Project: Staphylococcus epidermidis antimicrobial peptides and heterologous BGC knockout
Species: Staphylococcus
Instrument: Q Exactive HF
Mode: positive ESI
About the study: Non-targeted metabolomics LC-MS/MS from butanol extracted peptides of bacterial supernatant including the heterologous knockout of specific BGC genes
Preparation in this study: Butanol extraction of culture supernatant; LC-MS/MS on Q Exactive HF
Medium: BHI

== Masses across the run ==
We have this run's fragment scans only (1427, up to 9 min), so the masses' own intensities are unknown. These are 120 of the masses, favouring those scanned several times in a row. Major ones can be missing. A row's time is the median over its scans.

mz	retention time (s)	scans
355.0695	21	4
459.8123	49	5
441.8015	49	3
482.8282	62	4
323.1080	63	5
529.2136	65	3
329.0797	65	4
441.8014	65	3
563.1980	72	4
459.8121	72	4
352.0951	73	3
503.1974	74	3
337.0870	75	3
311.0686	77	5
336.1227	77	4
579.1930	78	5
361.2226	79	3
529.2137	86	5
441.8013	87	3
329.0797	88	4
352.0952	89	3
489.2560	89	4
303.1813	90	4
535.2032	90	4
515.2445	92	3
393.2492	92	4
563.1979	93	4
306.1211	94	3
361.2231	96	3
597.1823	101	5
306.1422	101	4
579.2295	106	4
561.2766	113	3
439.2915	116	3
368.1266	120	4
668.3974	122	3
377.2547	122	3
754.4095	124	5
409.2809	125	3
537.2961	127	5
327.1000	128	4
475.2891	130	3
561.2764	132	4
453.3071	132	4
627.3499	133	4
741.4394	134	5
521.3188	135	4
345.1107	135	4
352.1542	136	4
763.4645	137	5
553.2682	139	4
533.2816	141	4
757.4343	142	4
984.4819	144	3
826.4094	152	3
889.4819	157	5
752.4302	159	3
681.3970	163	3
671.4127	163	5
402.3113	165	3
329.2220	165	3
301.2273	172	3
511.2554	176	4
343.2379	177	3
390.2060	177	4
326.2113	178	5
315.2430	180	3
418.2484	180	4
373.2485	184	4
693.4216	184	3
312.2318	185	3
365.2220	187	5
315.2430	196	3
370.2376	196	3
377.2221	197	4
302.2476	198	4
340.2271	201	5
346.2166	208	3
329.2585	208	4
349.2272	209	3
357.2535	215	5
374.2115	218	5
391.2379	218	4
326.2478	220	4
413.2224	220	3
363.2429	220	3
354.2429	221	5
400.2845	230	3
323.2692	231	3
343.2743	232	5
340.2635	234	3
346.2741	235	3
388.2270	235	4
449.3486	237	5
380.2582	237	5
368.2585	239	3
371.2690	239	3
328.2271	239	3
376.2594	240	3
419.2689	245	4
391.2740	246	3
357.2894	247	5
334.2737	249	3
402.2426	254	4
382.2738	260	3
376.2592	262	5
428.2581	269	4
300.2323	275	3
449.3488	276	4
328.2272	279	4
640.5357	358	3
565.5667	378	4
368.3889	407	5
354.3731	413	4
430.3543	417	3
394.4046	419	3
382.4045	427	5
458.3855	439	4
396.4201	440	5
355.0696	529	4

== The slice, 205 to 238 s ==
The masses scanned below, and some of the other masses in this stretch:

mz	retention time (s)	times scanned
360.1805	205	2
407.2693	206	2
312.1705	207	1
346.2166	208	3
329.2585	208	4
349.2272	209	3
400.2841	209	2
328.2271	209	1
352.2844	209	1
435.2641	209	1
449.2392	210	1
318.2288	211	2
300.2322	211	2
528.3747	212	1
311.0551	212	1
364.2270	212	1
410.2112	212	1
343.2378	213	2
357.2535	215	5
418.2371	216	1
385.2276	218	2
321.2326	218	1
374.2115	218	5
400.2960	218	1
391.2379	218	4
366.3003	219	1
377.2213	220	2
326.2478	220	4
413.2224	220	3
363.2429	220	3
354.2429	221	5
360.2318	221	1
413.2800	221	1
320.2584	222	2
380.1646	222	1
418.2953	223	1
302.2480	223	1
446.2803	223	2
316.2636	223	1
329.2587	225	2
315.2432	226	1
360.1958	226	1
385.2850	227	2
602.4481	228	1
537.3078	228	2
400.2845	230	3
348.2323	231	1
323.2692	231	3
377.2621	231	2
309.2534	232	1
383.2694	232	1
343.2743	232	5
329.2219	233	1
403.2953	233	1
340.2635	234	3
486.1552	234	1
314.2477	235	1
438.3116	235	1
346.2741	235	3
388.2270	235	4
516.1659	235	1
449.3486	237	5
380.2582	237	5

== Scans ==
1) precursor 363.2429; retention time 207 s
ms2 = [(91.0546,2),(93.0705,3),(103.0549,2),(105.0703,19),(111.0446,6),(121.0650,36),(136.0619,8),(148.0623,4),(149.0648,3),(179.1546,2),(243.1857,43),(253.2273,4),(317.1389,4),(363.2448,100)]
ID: Fragment formulas: 243.1857 C16H23N2+, 121.0650 C8H9O+, 105.0703 C8H9+. Tentative composition C24H31N2O+.

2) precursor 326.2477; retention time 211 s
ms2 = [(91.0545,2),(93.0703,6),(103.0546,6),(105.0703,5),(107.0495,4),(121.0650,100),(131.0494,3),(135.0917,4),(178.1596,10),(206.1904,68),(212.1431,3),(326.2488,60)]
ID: Assigned product ions: 206.1904 C14H24N+, 178.1596 C12H20N+, 121.0650 C8H9O+, 93.0703 C7H9+. Composition C22H32NO+; not identified further.

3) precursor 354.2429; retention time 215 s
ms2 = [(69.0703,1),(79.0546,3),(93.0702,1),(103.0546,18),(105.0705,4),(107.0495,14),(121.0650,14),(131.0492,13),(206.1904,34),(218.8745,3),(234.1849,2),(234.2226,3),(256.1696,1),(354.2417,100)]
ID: Fragment formulas: 206.1904 C14H24N+, 103.0546 C8H7+. Composition C23H32NO2+; not identified further.

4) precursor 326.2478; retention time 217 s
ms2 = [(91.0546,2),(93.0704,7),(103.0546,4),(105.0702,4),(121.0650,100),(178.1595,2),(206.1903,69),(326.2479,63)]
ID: Ion C22H32NO+, likely [M+H]+ of C22H31NO; structure open.
Possible structures for C22H31NO [M+H]+ (probability): Oc1ccc(CCNCCCCCCCCc2ccccc2)cc1 (in silico): 0.17; none of these: 0.83

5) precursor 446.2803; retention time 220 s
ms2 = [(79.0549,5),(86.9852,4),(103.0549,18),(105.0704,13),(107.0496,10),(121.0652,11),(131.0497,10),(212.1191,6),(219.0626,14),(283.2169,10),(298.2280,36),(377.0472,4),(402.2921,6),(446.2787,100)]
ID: Mass differences fit CO2 to 402.2921. Assigned product ions: 298.2280 C19H28N3+, 103.0549 C8H7+. Tentative composition C28H36N3O2+.

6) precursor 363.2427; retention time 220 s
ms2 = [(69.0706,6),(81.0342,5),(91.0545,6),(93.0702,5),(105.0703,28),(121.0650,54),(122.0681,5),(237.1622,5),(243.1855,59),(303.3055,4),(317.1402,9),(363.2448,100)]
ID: Peaks explained: 243.1855 C16H23N2+, 121.0650 C8H9O+, 105.0703 C8H9+, 91.0545 C7H7+. Tentative composition C24H31N2O+.

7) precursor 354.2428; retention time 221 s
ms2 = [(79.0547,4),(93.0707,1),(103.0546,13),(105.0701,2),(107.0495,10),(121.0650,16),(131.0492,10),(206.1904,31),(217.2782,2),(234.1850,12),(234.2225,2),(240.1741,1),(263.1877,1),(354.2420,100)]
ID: Composition C23H32NO2+; not identified further.

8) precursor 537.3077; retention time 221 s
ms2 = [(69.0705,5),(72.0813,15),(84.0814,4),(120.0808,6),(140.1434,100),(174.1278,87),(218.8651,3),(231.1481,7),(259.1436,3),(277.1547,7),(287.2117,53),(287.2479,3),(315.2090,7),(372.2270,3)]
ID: By mass alone: 174.1278 C12H16N+, 140.1434 C9H18N+, 120.0808 C8H10N+, 72.0813 C4H10N+, 69.0705 C5H9+. No confident formula. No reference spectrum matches.

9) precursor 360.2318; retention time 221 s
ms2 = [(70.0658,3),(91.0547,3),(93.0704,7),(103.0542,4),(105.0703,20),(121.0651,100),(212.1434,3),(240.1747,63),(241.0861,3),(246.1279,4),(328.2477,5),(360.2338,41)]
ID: Peaks explained: 240.1747 C17H22N+, 121.0651 C8H9O+. Tentative composition C25H30NO+.

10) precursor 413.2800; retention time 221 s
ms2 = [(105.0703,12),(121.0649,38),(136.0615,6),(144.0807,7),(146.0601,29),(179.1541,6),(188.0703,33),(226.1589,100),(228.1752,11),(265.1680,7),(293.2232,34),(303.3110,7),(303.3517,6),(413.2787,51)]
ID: Fragment formulas: 293.2232 C17H29N2O2+, 226.1589 C16H20N+, 188.0703 C11H10NO2+, 146.0601 C9H8NO+, 121.0649 C8H9O+, 105.0703 C8H9+. Tentative composition C25H37N2O3+.

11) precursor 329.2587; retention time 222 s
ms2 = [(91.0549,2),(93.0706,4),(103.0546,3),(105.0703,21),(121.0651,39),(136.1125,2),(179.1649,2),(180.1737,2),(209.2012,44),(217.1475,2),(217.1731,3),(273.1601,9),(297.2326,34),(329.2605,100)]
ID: Assigned ions: 209.2012 C13H25N2+, 121.0651 C8H9O+. Composition C21H33N2O+; not identified further.

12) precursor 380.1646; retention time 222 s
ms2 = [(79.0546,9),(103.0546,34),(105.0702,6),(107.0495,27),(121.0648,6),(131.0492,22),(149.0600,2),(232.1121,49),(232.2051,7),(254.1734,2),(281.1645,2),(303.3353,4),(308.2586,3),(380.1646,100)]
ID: Assigned ions: 232.1121 C17H14N+, 103.0546 C8H7+. Ion C26H22NO2+, likely [M]+ of C26H22NO2; structure open.
Possible structures for C26H22NO2 [M]+ (probability): O=C(O)C(Cc1ccccc1)[n+]1cc(-c2ccccc2)cc(-c2ccccc2)c1 (in silico): 0.07; O=C(O)C(Cc1ccccc1)[n+]1c(-c2ccccc2)cccc1-c1ccccc1 (in silico): 0.05; none of these: 0.88

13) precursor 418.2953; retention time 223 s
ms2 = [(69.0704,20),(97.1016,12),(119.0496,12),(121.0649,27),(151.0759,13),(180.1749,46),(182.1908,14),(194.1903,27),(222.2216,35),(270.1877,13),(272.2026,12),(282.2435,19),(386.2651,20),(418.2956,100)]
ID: Assigned ions: 222.2216 C15H28N+, 180.1749 C12H22N+, 121.0649 C8H9O+. Composition C25H40NO4+; not identified further.

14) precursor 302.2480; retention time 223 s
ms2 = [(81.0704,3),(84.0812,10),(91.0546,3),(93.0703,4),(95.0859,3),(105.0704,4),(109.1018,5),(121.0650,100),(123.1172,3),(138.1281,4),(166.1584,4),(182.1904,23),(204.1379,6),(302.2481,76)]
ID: Fragment formulas: 204.1379 C13H18NO+, 182.1904 C12H24N+, 121.0650 C8H9O+, 109.1018 C8H13+, 105.0704 C8H9+, 84.0812 C5H10N+. Composition C20H32NO+; not identified further.

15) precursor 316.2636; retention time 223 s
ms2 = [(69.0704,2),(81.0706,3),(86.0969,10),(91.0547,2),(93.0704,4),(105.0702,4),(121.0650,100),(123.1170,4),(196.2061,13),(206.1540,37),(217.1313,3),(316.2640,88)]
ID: Peaks explained: 206.1540 C13H20NO+, 121.0650 C8H9O+. Composition C21H34NO+; not identified further.

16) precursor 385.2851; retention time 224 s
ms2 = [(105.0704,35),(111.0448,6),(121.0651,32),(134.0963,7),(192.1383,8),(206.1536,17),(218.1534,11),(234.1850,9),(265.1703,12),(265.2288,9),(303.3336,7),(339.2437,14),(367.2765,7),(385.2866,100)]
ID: Mass differences fit H2O to 367.2765, C2H6O to 339.2437. Assigned product ions: 121.0651 C8H9O+, 105.0704 C8H9+. Tentative composition C24H37N2O2+.

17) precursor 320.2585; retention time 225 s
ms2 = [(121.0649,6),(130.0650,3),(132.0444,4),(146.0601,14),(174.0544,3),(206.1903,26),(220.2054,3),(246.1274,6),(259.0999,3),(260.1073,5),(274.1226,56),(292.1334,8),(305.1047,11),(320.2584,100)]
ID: Assigned ions: 206.1903 C14H24N+, 146.0601 C9H8NO+, 132.0444 C8H6NO+, 121.0649 C8H9O+. Ion C20H34NO2+, likely [M+H]+ of C20H33NO2; structure open.

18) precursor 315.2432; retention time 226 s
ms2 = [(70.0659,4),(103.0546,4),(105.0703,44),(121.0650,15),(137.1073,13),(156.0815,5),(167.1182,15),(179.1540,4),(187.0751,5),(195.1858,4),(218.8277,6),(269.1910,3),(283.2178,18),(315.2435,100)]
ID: Composition C20H31N2O+; not identified further.

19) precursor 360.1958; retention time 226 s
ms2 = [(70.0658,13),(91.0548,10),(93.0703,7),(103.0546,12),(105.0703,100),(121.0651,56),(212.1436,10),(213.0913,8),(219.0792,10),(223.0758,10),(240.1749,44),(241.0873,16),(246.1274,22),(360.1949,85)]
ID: Candidate ion formulas, none certain: C24H26NO2+ 0.68. The first would be C24H25NO2 as [M+H]+. Assuming C24H26NO2+: fragment formulas: 246.1274 C18H16N+, 240.1749 C17H22N+, 121.0651 C8H9O+, 105.0703 C8H9+, 103.0546 C8H7+, 70.0658 C4H8N+. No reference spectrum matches.

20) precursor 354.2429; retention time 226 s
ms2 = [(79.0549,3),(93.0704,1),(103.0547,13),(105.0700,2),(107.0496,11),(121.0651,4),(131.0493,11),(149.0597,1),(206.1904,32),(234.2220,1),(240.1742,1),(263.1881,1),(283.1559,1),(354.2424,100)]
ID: Assigned product ions: 206.1904 C14H24N+, 131.0493 C9H7O+, 107.0496 C7H7O+, 103.0547 C8H7+. Composition C23H32NO2+; not identified further.

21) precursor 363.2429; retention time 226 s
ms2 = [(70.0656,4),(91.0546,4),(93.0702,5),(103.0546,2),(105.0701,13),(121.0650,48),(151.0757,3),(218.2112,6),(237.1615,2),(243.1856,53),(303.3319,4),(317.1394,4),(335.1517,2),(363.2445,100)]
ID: Fragments: 243.1856 C16H23N2+, 121.0650 C8H9O+, 105.0701 C8H9+. Tentative composition C24H31N2O+.

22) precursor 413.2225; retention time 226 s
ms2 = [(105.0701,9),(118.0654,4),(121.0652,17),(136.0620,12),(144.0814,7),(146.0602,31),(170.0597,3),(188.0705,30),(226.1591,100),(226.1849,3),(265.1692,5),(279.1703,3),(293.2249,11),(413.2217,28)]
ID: Fragment formulas: 226.1591 C16H20N+, 188.0705 C11H10NO2+, 146.0602 C9H8NO+, 144.0814 C10H10N+, 121.0652 C8H9O+, 105.0701 C8H9+. Tentative composition C27H29N2O2+.
Possible structures for C27H28N2O2 [M+H]+ (probability): O=C(O)C(Cc1c[nH]c2ccccc12)NCCCC(c1ccccc1)c1ccccc1 (in silico): 0.16; none of these: 0.84

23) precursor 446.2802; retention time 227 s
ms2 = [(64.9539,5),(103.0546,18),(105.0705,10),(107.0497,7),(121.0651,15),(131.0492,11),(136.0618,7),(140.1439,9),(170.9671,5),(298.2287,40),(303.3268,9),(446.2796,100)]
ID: Assigned ions: 298.2287 C19H28N3+, 121.0651 C8H9O+, 103.0546 C8H7+. Ion C28H36N3O2+, likely [M+H]+ of C28H35N3O2; structure open.

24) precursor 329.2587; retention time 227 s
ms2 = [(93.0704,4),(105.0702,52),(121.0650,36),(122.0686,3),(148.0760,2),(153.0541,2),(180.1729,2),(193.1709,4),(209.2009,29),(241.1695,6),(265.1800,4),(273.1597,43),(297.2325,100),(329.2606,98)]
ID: Fragment formulas: 297.2325 C20H29N2+, 121.0650 C8H9O+, 105.0702 C8H9+. Composition C21H33N2O+; not identified further.
Possible structures for C21H32N2O [M+H]+ (probability): CCCC12CN3CC(CCC)(CN(C1)C3c1cccc(C)c1)C2O: 0.07; CCCC12CN3CC(CCC)(CN(C1)C3c1ccccc1C)C2O: 0.05; CCCC12CN3CC(CCC)(CN(C1)C3c1ccc(C)cc1)C2O: 0.05; none of these: 0.83

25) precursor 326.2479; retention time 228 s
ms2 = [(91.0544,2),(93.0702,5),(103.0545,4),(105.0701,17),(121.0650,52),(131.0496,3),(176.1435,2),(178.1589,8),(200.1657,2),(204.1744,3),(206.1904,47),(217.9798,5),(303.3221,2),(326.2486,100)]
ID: Assigned ions: 206.1904 C14H24N+, 178.1589 C12H20N+, 121.0650 C8H9O+, 105.0701 C8H9+. Ion C22H32NO+, likely [M+H]+ of C22H31NO; structure open.
Possible structures for C22H31NO [M+H]+ (probability): Oc1ccc(CCNCCCCCCCCc2ccccc2)cc1 (in silico): 0.17; none of these: 0.83

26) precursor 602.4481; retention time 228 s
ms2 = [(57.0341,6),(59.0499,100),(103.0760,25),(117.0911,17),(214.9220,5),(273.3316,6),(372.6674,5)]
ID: Fragment formulas: 103.0760 C5H11O2+, 59.0499 C3H7O+. Ion C29H64NO11+, likely [M+NH4]+ of C29H60O11; structure open.
Possible structures for C29H60O11 [M+NH4]+ (probability): CC(O)COC(C)COC(C)COC(C)COC(C)COC(C)COC(C)COC(C)COC(C)COCCO (in silico): 0.13; CC(CO)OCC(C)OCC(C)OCC(C)OCC(C)OCC(C)OCC(C)OCC(C)OCC(C)OCCO (in silico): 0.09; CCOCC(O)COC(C)COC(C)COC(C)COC(C)COC(C)COC(C)COC(C)COC(C)CO: 0.04; none of these: 0.74

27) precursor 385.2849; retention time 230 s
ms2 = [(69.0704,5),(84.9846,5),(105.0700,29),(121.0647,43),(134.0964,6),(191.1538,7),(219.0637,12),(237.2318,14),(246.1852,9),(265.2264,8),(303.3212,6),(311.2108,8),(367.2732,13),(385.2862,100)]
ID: Peaks explained: 121.0647 C8H9O+, 105.0700 C8H9+. Tentative composition C24H37N2O2+.

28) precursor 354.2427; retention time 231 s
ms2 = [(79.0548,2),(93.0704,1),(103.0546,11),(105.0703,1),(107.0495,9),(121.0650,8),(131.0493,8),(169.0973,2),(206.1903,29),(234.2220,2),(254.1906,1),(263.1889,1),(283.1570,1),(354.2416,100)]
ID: Fragment formulas: 206.1903 C14H24N+, 131.0493 C9H7O+, 121.0650 C8H9O+, 107.0495 C7H7O+, 103.0546 C8H7+, 79.0548 C6H7+. Composition C23H32NO2+; not identified further.

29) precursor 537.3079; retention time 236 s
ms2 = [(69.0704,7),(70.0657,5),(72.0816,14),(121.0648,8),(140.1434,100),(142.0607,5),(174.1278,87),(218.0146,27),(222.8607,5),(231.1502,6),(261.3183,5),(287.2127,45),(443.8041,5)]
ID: By mass alone: 174.1278 C12H16N+, 140.1434 C9H18N+, 121.0648 C8H9O+, 70.0657 C4H8N+, 69.0704 C5H9+. No confident formula. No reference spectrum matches.

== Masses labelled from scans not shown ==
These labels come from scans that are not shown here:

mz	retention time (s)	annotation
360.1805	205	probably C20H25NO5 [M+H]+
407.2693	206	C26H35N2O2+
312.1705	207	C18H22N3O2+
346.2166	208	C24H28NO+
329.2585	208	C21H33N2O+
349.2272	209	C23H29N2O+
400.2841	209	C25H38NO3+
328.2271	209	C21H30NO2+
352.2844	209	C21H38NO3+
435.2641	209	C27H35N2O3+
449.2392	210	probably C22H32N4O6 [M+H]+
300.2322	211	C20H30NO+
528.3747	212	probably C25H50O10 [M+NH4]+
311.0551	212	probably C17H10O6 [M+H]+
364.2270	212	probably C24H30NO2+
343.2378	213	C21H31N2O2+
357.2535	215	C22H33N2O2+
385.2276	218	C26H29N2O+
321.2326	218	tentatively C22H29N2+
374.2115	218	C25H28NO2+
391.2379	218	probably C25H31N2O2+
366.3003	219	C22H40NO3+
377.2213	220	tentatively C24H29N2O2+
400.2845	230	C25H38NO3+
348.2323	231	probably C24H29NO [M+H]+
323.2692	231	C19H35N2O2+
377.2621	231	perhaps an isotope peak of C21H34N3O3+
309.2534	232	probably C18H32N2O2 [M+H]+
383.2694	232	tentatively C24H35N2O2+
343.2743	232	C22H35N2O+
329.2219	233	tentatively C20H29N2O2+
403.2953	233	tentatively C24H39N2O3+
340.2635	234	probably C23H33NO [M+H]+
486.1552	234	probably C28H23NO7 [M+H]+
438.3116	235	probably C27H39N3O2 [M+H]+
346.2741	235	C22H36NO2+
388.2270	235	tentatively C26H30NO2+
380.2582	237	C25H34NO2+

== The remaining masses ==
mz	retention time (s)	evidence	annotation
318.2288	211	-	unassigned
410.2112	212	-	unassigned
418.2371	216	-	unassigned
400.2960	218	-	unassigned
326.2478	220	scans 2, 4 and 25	probably C22H31NO [M+H]+
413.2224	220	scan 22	tentatively C27H29N2O2+
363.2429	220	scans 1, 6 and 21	tentatively C24H31N2O+
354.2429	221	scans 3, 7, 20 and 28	C23H32NO2+
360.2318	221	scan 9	tentatively C25H30NO+
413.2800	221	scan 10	tentatively C25H37N2O3+
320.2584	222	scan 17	probably C20H33NO2 [M+H]+
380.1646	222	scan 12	probably C26H22NO2 [M]+
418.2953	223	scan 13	C25H40NO4+
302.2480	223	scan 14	C20H32NO+
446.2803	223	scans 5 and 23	probably C28H35N3O2 [M+H]+
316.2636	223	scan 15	C21H34NO+
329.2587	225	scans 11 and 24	C21H33N2O+
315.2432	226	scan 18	C20H31N2O+
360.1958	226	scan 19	unassigned
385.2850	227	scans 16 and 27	tentatively C24H37N2O2+
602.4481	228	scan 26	probably C29H60O11 [M+NH4]+
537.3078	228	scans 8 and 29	unassigned
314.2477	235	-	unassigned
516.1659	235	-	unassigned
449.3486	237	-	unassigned